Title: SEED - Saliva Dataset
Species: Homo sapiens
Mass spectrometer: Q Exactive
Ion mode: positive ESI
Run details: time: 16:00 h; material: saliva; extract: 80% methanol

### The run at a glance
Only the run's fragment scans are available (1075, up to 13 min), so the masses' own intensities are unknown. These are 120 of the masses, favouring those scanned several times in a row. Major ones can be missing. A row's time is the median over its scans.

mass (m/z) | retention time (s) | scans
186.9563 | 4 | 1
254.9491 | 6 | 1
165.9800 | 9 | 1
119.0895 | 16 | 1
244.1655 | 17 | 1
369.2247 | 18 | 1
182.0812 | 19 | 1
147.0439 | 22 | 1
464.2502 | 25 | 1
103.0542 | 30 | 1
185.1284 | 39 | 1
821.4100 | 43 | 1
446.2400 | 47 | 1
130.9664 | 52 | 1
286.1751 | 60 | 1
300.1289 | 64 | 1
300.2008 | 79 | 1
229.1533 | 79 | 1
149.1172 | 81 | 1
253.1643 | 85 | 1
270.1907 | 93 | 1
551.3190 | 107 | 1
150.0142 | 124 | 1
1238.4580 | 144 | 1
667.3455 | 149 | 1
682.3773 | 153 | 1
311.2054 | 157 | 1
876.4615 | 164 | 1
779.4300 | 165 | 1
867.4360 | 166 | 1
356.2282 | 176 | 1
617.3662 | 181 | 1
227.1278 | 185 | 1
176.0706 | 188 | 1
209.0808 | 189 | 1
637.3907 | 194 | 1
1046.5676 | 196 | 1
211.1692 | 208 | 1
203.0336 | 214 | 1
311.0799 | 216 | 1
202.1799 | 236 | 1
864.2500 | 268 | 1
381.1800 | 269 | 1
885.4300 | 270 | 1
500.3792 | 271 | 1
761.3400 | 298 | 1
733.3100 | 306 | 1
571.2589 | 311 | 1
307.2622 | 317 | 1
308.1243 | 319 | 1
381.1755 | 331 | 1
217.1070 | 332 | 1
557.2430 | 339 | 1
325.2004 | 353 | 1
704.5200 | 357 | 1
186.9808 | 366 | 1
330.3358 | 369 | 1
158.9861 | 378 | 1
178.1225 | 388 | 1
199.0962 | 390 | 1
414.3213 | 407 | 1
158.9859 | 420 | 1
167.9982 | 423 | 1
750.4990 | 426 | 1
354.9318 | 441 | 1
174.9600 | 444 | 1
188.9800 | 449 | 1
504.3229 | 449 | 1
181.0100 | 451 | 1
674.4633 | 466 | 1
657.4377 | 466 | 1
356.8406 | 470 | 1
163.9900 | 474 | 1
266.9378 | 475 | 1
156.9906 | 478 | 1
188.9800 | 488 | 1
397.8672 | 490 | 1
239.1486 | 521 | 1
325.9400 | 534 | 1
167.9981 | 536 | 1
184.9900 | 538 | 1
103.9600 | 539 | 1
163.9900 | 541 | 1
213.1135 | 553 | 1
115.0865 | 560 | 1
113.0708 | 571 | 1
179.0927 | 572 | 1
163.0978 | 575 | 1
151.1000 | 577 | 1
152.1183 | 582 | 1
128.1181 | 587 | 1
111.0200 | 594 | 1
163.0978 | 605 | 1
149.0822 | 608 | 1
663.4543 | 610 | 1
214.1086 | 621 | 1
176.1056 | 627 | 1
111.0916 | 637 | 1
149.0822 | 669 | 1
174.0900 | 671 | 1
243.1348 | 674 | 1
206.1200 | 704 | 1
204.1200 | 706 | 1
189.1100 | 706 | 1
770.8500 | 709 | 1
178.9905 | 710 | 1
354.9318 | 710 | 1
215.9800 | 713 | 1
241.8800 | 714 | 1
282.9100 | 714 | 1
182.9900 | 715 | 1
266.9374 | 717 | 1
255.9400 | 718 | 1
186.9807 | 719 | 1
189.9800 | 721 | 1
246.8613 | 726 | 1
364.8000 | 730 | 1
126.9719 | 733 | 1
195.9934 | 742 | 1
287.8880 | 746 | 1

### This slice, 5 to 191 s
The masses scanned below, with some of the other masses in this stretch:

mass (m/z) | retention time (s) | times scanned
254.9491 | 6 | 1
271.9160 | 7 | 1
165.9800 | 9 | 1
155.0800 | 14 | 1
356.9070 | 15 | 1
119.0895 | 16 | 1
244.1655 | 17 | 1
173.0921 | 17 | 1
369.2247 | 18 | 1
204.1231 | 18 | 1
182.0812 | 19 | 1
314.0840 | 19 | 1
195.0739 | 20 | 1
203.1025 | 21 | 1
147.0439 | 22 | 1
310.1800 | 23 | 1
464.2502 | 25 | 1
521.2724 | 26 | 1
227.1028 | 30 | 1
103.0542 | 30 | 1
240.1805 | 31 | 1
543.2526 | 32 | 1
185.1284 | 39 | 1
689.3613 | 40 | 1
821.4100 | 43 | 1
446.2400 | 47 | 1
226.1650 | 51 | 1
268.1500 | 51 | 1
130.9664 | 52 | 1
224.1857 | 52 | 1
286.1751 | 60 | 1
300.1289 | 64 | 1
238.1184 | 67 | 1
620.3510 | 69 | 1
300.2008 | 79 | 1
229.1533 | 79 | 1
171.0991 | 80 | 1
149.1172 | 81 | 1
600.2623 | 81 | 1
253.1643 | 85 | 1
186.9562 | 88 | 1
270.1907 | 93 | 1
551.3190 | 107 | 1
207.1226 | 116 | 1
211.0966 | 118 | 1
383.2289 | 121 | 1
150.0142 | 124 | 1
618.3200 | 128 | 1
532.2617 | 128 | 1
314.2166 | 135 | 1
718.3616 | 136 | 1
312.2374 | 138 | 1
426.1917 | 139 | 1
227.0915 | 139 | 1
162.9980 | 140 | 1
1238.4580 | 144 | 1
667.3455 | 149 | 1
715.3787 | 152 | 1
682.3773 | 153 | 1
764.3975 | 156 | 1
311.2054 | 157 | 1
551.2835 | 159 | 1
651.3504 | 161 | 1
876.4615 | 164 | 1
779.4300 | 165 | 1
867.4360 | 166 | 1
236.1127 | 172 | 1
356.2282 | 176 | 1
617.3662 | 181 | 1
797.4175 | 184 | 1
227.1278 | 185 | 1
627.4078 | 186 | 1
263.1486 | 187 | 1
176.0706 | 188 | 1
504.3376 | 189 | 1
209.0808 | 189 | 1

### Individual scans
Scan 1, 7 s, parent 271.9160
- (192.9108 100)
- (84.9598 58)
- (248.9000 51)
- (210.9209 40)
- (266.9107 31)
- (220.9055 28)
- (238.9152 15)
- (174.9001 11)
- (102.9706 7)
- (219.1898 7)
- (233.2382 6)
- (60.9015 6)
Reads as inorganic or metal-containing ion. Estimated probability 0.80.

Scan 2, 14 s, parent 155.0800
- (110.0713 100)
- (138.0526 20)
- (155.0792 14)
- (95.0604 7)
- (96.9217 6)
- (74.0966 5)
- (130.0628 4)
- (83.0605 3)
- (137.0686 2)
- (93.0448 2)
Neutral losses: NH3 to 138.0526. Low-mass fragments fit 110.0713 C5H8N3+, 95.0604 C5H7N2+. Possible markers: 110.0713 (histidine immonium).

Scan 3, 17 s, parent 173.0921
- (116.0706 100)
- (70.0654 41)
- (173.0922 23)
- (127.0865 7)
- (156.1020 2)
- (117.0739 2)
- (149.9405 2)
[M+H]+ of C7H12N2O3: Glycyl-L-proline, NCC(=O)N1CCCC1C(=O)O, or an isomer much like it. Estimated probability 0.90. Likely class: Carboxylic acids and derivatives.
Fragment ions:
70.0654 = C4H8N+
116.0706 = C5H10NO2+ loss of C2H3NO
127.0865 = C6H11N2O+ loss of CH2O2
173.0922 = precursor

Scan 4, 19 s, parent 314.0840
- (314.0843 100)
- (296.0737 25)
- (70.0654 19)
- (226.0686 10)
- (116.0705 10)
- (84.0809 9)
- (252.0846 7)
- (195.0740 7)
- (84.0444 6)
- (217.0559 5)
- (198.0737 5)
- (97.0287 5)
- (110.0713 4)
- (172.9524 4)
Tentative composition C11H17NNaO8+. Another ion of the same compound would help confirm this. Estimated probability 0.87.
Fragment ions:
70.0654 = C4H8N+
84.0444 = C4H6NO+
84.0809 = C5H10N+
97.0287 = C5H5O2+
116.0705 = C5H10NO2+
198.0737 = C7H13NNaO4+
226.0686 = C8H13NNaO5+ loss of C3H4O3
252.0846 = C10H15NNaO5+ loss of CH2O3
296.0737 = C11H15NNaO7+ loss of H2O
314.0843 = precursor

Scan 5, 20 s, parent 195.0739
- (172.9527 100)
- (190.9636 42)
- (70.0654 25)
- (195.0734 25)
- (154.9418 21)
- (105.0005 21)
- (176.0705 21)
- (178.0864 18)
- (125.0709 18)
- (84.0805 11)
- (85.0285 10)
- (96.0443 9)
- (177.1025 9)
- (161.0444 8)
Comes out with scan 3, and together they fit one molecule, C7H12N2O3, as [M+H]+ there and [M+Na]+ here. The ion is then C7H12N2NaO3+.

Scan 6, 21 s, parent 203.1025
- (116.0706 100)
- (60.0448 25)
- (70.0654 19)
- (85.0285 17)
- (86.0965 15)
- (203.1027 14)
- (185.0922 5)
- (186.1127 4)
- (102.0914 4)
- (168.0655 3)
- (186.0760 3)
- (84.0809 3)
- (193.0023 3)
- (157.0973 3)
Tentatively Ser-Pro, NC(CO)C(=O)N1CCCC1C(=O)O or a related isomer (C8H14N2O4, [M+H]+). Estimated probability 0.62.
Fragment ions:
60.0448 = C2H6NO+
70.0654 = C4H8N+
85.0285 = C4H5O2+
86.0965 = C5H12N+
116.0706 = C5H10NO2+ loss of C3H5NO2
185.0922 = C8H13N2O3+ loss of H2O
203.1027 = precursor

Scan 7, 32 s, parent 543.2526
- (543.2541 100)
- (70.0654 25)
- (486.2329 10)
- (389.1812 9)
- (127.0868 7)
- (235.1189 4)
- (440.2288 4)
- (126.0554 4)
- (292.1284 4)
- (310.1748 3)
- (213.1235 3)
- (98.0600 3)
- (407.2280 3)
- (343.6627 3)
Tentative composition C24H36N6NaO7+. Another ion of the same compound would help confirm this. Estimated probability 0.71.
Fragment ions:
70.0654 = C4H8N+
98.0600 = C5H8NO+
126.0554 = C6H8NO2+
127.0868 = C6H11N2O+
213.1235 = C10H17N2O3+
235.1189 = C11H15N4O2+
292.1284 = C14H18N3O4+
389.1812 = C19H25N4O5+
440.2288 = C23H30N5O4+
543.2541 = precursor

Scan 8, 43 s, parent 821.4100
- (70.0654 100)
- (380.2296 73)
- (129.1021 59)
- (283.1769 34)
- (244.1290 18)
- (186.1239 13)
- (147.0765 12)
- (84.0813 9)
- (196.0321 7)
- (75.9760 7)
Low-mass fragments fit 147.0765 C5H11N2O3+, 129.1021 C6H13N2O+, 84.0813 C5H10N+, 70.0654 C4H8N+. Possible markers: 70.0654 (proline immonium).

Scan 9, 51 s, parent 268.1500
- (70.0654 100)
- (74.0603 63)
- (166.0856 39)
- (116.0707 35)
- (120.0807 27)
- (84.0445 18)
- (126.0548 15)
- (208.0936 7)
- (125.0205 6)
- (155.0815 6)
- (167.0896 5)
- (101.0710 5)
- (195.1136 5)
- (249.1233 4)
Low-mass fragments fit 116.0707 C5H10NO2+, 74.0603 C3H8NO+, 70.0654 C4H8N+. Possible markers: 70.0654 (proline immonium).

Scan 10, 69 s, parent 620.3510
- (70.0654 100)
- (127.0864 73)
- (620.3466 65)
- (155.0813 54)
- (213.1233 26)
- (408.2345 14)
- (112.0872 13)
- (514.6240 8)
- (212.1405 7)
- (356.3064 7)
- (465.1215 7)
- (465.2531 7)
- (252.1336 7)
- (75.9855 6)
Low-mass fragments fit 155.0813 C7H11N2O2+, 127.0864 C6H11N2O+, 112.0872 C5H10N3+, 70.0654 C4H8N+. Possible markers: 70.0654 (proline immonium).

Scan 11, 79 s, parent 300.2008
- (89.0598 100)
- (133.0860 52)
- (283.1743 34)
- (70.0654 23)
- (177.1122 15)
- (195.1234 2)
The ion is C12H30NO7+. Estimated probability 1.00.
Fragment ions:
89.0598 = C4H9O2+
133.0860 = C6H13O3+
283.1743 = C12H27O7+ loss of NH3

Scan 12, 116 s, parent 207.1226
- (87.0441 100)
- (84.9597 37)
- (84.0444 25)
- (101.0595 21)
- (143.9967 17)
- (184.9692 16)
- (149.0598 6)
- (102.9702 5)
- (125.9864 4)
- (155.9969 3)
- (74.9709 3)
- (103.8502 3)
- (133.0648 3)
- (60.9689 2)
Ion C9H19O5+, likely [M+H]+ of C9H18O5; structure open. Estimated probability 0.95.
Fragment ions:
87.0441 = C4H7O2+
101.0595 = C5H9O2+

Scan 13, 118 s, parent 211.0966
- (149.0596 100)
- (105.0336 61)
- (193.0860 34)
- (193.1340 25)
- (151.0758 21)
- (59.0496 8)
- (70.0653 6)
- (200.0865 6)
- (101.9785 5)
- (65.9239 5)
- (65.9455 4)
Ion C11H15O4+, likely [M+H]+ of C11H14O4; structure open. Estimated probability 0.78.
Possible structures for C11H14O4 [M+H]+ (probability):
2-(2-Hydroxyethoxy)ethyl benzoate, O=C(OCCOCCO)c1ccccc1, p=0.46
not listed, p=0.54
Fragment ions:
59.0496 = C3H7O+
105.0336 = C7H5O+
149.0596 = C9H9O2+ loss of C2H6O2
151.0758 = C9H11O2+ loss of C2H4O2
193.0860 = C11H13O3+ loss of H2O

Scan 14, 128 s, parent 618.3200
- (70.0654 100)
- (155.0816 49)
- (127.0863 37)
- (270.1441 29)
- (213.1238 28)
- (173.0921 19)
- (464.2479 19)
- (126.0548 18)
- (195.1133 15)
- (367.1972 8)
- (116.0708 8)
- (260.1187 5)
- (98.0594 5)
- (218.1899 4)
Low-mass fragments fit 173.0921 C7H13N2O3+, 155.0816 C7H11N2O2+, 127.0863 C6H11N2O+, 126.0548 C6H8NO2+, 116.0708 C5H10NO2+, 70.0654 C4H8N+. Possible markers: 70.0654 (proline immonium).

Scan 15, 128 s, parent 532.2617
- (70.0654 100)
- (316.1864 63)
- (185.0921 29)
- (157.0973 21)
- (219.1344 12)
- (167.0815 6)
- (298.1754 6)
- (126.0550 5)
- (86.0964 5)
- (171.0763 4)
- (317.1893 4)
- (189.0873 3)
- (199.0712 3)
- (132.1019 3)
Ion C22H38N5O10+, likely [M+H]+ of C22H37N5O10; structure open. Estimated probability 0.99. Likely class: Polypeptides.
Fragment ions:
70.0654 = C4H8N+
86.0964 = C5H12N+
126.0550 = C6H8NO2+
157.0973 = C7H13N2O2+
167.0815 = C8H11N2O2+
171.0763 = C7H11N2O3+
185.0921 = C8H13N2O3+
219.1344 = C9H19N2O4+
298.1754 = C14H24N3O4+
316.1864 = C14H26N3O5+

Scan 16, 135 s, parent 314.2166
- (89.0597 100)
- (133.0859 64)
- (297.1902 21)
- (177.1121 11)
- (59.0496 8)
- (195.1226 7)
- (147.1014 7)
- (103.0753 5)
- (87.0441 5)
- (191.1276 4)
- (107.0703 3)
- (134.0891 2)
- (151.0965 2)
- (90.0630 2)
Ion C13H32NO7+, likely [M+NH4]+ of C13H28O7; structure open. This scan alone may not settle the call. Estimated probability 0.74.
Possible structures for C13H28O7 [M+NH4]+ (probability):
OCCCOCCOCCOCCOCCOCCO, p=0.25
hexaethylene glycol monomethyl ether, COCCOCCOCCOCCOCCOCCO, p=0.23
CC(O)COCCOCCOCCOCCOCCO, p=0.04
not listed, p=0.48
Fragment ions:
59.0496 = C3H7O+
87.0441 = C4H7O2+
89.0597 = C4H9O2+
103.0753 = C5H11O2+
133.0859 = C6H13O3+
147.1014 = C7H15O3+
195.1226 = C8H19O5+
297.1902 = C13H29O7+ loss of NH3

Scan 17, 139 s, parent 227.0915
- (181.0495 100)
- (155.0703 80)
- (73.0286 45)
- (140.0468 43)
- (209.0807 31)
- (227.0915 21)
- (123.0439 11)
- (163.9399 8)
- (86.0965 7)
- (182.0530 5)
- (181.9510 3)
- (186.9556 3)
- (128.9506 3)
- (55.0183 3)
Ion C11H15O5+, likely [M+H]+ of C11H14O5; structure open. Estimated probability 1.00. Likely class: Organooxygen compounds.
Possible structures for C11H14O5 [M+H]+ (probability):
COc1cc(C(=O)CCO)cc(OC)c1O, p=0.34
3-hydroxy-1-(3-hydroxy-4,5-dimethoxyphenyl)propan-1-one, COc1cc(C(=O)CCO)cc(O)c1OC, p=0.04
not listed, p=0.62
Fragment ions:
73.0286 = C3H5O2+
123.0439 = C7H7O2+
140.0468 = C7H8O3+•
155.0703 = C8H11O3+ loss of C3H4O2
181.0495 = C9H9O4+ loss of C2H6O
209.0807 = C11H13O4+ loss of H2O
227.0915 = precursor

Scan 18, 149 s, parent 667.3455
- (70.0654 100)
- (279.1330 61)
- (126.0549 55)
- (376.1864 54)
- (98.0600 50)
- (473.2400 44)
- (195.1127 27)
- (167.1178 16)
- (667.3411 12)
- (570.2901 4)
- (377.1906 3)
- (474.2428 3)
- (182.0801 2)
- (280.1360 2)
Ion C34H47N6O8+, likely [M+H]+ of C34H46N6O8; structure open. Estimated probability 0.99.
Possible structures for C34H46N6O8 [M+H]+ (probability):
O=C(O)C(Cc1ccc(O)cc1)NC(=O)C1CCCN1C(=O)C1CCCN1C(=O)C1CCCN1C(=O)C1CCCN1C(=O)C1CCCN1 (in silico), p=0.21
not listed, p=0.79
Fragment ions:
70.0654 = C4H8N+
98.0600 = C5H8NO+
126.0549 = C6H8NO2+
167.1178 = C9H15N2O+
195.1127 = C10H15N2O2+
376.1864 = C19H26N3O5+
473.2400 = C24H33N4O6+
570.2901 = C29H40N5O7+ loss of C5H7NO
667.3411 = precursor

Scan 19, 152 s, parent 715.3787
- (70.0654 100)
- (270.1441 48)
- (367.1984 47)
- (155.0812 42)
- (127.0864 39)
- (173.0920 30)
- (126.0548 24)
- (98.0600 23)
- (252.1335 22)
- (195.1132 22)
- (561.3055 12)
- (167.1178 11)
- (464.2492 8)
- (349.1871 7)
Low-mass fragments fit 173.0920 C7H13N2O3+, 167.1178 C9H15N2O+, 155.0812 C7H11N2O2+, 127.0864 C6H11N2O+, 126.0548 C6H8NO2+, 98.0600 C5H8NO+, 70.0654 C4H8N+. Possible markers: 70.0654 (proline immonium).

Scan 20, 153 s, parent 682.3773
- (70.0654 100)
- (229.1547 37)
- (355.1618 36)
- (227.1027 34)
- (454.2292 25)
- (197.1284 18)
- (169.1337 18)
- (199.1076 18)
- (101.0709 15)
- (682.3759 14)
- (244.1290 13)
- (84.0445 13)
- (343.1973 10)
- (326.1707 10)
Ion C31H52N7O10+, likely [M+H]+ of C31H51N7O10; structure open. Estimated probability 0.93.
Fragment ions:
70.0654 = C4H8N+
84.0445 = C4H6NO+
101.0709 = C4H9N2O+
169.1337 = C9H17N2O+
197.1284 = C10H17N2O2+
199.1076 = C9H15N2O3+
227.1027 = C10H15N2O4+
229.1547 = C11H21N2O3+
244.1290 = C10H18N3O4+
326.1707 = C15H24N3O5+
355.1618 = C15H23N4O6+
454.2292 = C20H32N5O7+
682.3759 = precursor

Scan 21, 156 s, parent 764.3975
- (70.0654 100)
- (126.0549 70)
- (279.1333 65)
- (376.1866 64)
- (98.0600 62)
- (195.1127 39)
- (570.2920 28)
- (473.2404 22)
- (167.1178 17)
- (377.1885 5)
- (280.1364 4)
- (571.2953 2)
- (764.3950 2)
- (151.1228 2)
Ion C39H54N7O9+, likely [M+H]+ of C39H53N7O9; structure open. Estimated probability 0.93.
Possible structures for C39H53N7O9 [M+H]+ (probability):
O=C(O)C(Cc1ccc(O)cc1)NC(=O)C1CCCN1C(=O)C1CCCN1C(=O)C1CCCN1C(=O)C1CCCN1C(=O)C1CCCN1C(=O)C1CCCN1 (in silico), p=0.21
not listed, p=0.79
Fragment ions:
70.0654 = C4H8N+
98.0600 = C5H8NO+
126.0549 = C6H8NO2+
167.1178 = C9H15N2O+
195.1127 = C10H15N2O2+
279.1333 = C14H19N2O4+
473.2404 = C24H33N4O6+
570.2920 = C29H40N5O7+
764.3950 = precursor

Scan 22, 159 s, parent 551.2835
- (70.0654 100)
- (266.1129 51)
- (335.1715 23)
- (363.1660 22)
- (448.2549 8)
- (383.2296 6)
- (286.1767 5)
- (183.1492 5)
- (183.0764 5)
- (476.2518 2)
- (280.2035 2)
Ion C25H39N6O8+, likely [M+H]+ of C25H38N6O8; structure open. Estimated probability 0.99.
Fragment ions:
70.0654 = C4H8N+
183.0764 = C8H11N2O3+
183.1492 = C10H19N2O+
266.1129 = C12H16N3O4+
286.1767 = C13H24N3O4+
335.1715 = C16H23N4O4+
363.1660 = C17H23N4O5+
383.2296 = C18H31N4O5+
448.2549 = C22H34N5O5+

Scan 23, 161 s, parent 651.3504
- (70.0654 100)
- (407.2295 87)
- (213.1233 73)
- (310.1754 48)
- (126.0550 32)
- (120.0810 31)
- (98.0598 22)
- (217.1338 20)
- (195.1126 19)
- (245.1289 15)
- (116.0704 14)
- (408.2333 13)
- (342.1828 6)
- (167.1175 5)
Ion C34H47N6O7+, likely [M+H]+ of C34H46N6O7; structure open. Estimated probability 0.99.
Possible structures for C34H46N6O7 [M+H]+ (probability):
NC(Cc1ccccc1)C(=O)N1CCCC1C(=O)N1CCCC1C(=O)N1CCCC1C(=O)N1CCCC1C(=O)N1CCCC1C(=O)O (in silico), p=0.15
not listed, p=0.85
Fragment ions:
70.0654 = C4H8N+
98.0598 = C5H8NO+
116.0704 = C5H10NO2+
120.0810 = C8H10N+
126.0550 = C6H8NO2+
167.1175 = C9H15N2O+
195.1126 = C10H15N2O2+
213.1233 = C10H17N2O3+
217.1338 = C13H17N2O+
245.1289 = C14H17N2O2+
310.1754 = C15H24N3O4+
407.2295 = C20H31N4O5+

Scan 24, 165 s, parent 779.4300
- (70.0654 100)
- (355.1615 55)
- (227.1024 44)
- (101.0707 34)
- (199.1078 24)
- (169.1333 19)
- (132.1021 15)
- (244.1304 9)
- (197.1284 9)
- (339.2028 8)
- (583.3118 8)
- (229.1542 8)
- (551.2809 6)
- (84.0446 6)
Ion C36H59N8O11+, likely [M+H]+ of C36H58N8O11; structure open. Estimated probability 0.97.
Fragment ions:
70.0654 = C4H8N+
84.0446 = C4H6NO+
101.0707 = C4H9N2O+
132.1021 = C6H14NO2+
169.1333 = C9H17N2O+
197.1284 = C10H17N2O2+
199.1078 = C9H15N2O3+
227.1024 = C10H15N2O4+
229.1542 = C11H21N2O3+
244.1304 = C11H14N7+
551.2809 = C25H39N6O8+

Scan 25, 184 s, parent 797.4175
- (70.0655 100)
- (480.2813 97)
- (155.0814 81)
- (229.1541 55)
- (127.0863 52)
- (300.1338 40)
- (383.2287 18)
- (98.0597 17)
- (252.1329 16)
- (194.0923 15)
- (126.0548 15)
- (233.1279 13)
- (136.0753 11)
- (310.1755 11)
Ion C39H57N8O10+, likely [M+H]+ of C39H56N8O10; structure open. Estimated probability 0.94.
Fragment ions:
70.0655 = C4H8N+
98.0597 = C5H8NO+
126.0548 = C6H8NO2+
127.0863 = C6H11N2O+
136.0753 = C8H10NO+
155.0814 = C7H11N2O2+
194.0923 = C9H12N3O2+
229.1541 = C11H21N2O3+
233.1279 = C13H17N2O2+
252.1329 = C10H16N6O2+•
300.1338 = C16H18N3O3+
310.1755 = C15H24N3O4+

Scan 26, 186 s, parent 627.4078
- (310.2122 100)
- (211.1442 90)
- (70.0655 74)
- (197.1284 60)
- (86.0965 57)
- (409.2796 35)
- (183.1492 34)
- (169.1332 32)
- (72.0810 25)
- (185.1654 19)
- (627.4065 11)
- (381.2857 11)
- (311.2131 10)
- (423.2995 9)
Ion C30H55N6O8+, likely [M+H]+ of C30H54N6O8; structure open. Estimated probability 0.99.
Fragment ions:
70.0655 = C4H8N+
72.0810 = C4H10N+
86.0965 = C5H12N+
169.1332 = C9H17N2O+
183.1492 = C10H19N2O+
185.1654 = C10H21N2O+
197.1284 = C10H17N2O2+
211.1442 = C11H19N2O2+
310.2122 = C16H28N3O3+
423.2995 = C27H39N2O2+
627.4065 = precursor

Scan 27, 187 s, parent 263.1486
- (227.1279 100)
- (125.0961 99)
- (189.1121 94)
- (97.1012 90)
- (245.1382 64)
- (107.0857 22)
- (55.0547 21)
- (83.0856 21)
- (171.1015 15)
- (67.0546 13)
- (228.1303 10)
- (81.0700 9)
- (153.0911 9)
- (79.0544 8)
Tentative: MG 9:1;O2 (C12H22O6, [M+H]+).
Fragment ions:
55.0547 = C4H7+
67.0546 = C5H7+
79.0544 = C6H7+
81.0700 = C6H9+
83.0856 = C6H11+
97.1012 = C7H13+
107.0857 = C8H11+
125.0961 = C8H13O+
153.0911 = C9H13O2+
171.1015 = C9H15O3+ loss of C3H8O3
189.1121 = C9H17O4+ loss of C3H6O2
227.1279 = C12H19O4+ loss of 2 H2O
245.1382 = C12H21O5+ loss of H2O

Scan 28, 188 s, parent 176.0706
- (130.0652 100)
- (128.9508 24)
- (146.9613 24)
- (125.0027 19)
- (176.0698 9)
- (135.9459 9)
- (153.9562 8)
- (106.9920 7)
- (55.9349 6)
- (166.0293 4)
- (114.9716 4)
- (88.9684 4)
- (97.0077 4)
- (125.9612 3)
Best structure, with high confidence: Indole-3-acetic acid, O=C(O)Cc1c[nH]c2ccccc12 (C10H9NO2, [M+H]+). Estimated probability 0.90.
Possible structures for C10H9NO2 [M+H]+ (probability):
Indole-3-acetic acid, O=C(O)Cc1c[nH]c2ccccc12, p=0.90
not listed, p=0.10
Fragment ions:
130.0652 = C9H8N+ indolylmethyl (quinolinium)
176.0698 = precursor

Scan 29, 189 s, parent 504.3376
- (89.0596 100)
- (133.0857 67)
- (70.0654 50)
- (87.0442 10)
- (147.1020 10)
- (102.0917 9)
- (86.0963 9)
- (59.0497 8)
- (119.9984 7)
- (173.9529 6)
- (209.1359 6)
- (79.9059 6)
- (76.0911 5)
The ion is C22H50NO11+. Estimated probability 1.00.
Fragment ions:
59.0497 = C3H7O+
87.0442 = C4H7O2+
89.0596 = C4H9O2+
133.0857 = C6H13O3+
147.1020 = C7H15O3+

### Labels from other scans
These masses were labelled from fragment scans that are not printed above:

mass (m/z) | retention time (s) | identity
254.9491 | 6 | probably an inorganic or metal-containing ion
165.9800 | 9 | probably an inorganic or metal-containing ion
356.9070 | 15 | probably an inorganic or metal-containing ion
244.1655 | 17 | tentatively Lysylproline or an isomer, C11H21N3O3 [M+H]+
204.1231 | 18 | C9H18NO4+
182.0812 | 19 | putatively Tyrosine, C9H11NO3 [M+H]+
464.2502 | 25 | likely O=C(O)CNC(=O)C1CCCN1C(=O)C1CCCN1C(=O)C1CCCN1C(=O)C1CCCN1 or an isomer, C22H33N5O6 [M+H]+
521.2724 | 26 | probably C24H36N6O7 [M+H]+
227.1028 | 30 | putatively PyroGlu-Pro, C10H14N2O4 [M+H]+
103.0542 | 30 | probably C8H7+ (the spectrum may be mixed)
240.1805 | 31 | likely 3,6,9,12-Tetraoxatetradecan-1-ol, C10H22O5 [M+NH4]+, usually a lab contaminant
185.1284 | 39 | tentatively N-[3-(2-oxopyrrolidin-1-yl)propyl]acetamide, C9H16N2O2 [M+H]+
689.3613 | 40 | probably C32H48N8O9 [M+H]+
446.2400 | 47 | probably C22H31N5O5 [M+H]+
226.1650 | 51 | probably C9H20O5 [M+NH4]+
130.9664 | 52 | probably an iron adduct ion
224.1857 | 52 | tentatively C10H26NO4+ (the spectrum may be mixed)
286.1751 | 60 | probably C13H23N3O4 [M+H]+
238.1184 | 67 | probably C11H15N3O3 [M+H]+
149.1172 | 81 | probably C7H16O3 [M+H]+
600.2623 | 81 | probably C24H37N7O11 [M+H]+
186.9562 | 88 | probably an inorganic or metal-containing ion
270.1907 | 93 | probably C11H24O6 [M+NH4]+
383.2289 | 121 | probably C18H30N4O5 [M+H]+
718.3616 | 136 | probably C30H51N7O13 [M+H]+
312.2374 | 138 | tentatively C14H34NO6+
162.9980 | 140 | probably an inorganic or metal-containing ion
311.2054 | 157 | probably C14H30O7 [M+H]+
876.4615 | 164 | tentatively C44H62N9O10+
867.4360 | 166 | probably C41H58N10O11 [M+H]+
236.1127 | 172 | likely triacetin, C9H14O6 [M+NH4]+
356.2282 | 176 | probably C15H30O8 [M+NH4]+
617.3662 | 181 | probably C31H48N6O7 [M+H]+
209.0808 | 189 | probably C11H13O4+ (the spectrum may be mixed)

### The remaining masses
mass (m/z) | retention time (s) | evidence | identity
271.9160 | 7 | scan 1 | probably an inorganic or metal-containing ion
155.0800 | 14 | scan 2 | not assigned
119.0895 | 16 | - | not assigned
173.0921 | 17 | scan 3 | Glycyl-L-proline or an isomer, C7H12N2O3 [M+H]+
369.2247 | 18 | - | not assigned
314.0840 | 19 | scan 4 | tentatively C11H17NNaO8+
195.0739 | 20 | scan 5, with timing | probably [M+Na]+ of the molecule that gives 173.0921 (Glycyl-L-proline or an isomer)
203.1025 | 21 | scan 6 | tentatively Ser-Pro or an isomer, C8H14N2O4 [M+H]+
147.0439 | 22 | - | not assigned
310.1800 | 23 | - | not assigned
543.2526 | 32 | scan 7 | tentatively C24H36N6NaO7+
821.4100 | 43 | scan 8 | not assigned
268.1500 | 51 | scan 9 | not assigned
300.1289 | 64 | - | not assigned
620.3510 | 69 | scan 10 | not assigned
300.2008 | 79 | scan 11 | C12H30NO7+
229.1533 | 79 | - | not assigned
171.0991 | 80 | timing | probably [M+Na]+ of the molecule that gives 149.1172 (C7H16O3)
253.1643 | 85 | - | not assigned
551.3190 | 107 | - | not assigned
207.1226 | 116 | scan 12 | probably C9H18O5 [M+H]+
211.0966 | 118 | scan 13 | probably C11H14O4 [M+H]+
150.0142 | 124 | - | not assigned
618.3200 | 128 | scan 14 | not assigned
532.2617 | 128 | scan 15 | probably C22H37N5O10 [M+H]+
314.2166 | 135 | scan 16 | probably C13H28O7 [M+NH4]+
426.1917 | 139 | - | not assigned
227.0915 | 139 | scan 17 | probably C11H14O5 [M+H]+
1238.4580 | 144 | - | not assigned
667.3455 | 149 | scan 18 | probably C34H46N6O8 [M+H]+
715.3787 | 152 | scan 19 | not assigned
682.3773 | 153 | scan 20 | probably C31H51N7O10 [M+H]+
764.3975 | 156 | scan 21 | probably C39H53N7O9 [M+H]+
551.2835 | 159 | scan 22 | probably C25H38N6O8 [M+H]+
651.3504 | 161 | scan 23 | probably C34H46N6O7 [M+H]+
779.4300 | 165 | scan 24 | probably C36H58N8O11 [M+H]+
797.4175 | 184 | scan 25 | probably C39H56N8O10 [M+H]+
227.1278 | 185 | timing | probably [M+H-2H2O]+ of the molecule that gives 263.1486 (tentatively MG 9:1;O2 or an isomer)
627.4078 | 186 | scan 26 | probably C30H54N6O8 [M+H]+
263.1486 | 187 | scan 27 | tentatively MG 9:1;O2 or an isomer, C12H22O6 [M+H]+
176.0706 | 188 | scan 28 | Indole-3-acetic acid, C10H9NO2 [M+H]+
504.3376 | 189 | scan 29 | C22H50NO11+

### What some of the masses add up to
- At 17 s, 2 masses probably come from one molecule, Glycyl-L-proline or an isomer (C7H12N2O3): 173.0921 [M+H]+ and 195.0739 [M+Na]+.
- At 81 s, 2 masses probably come from one molecule, C7H16O3: 149.1172 [M+H]+ and 171.0991 [M+Na]+.
- At 187 s, 2 masses probably come from one molecule, tentatively MG 9:1;O2 or an isomer (C12H22O6): 263.1486 [M+H]+ and 227.1278 [M+H-2H2O]+.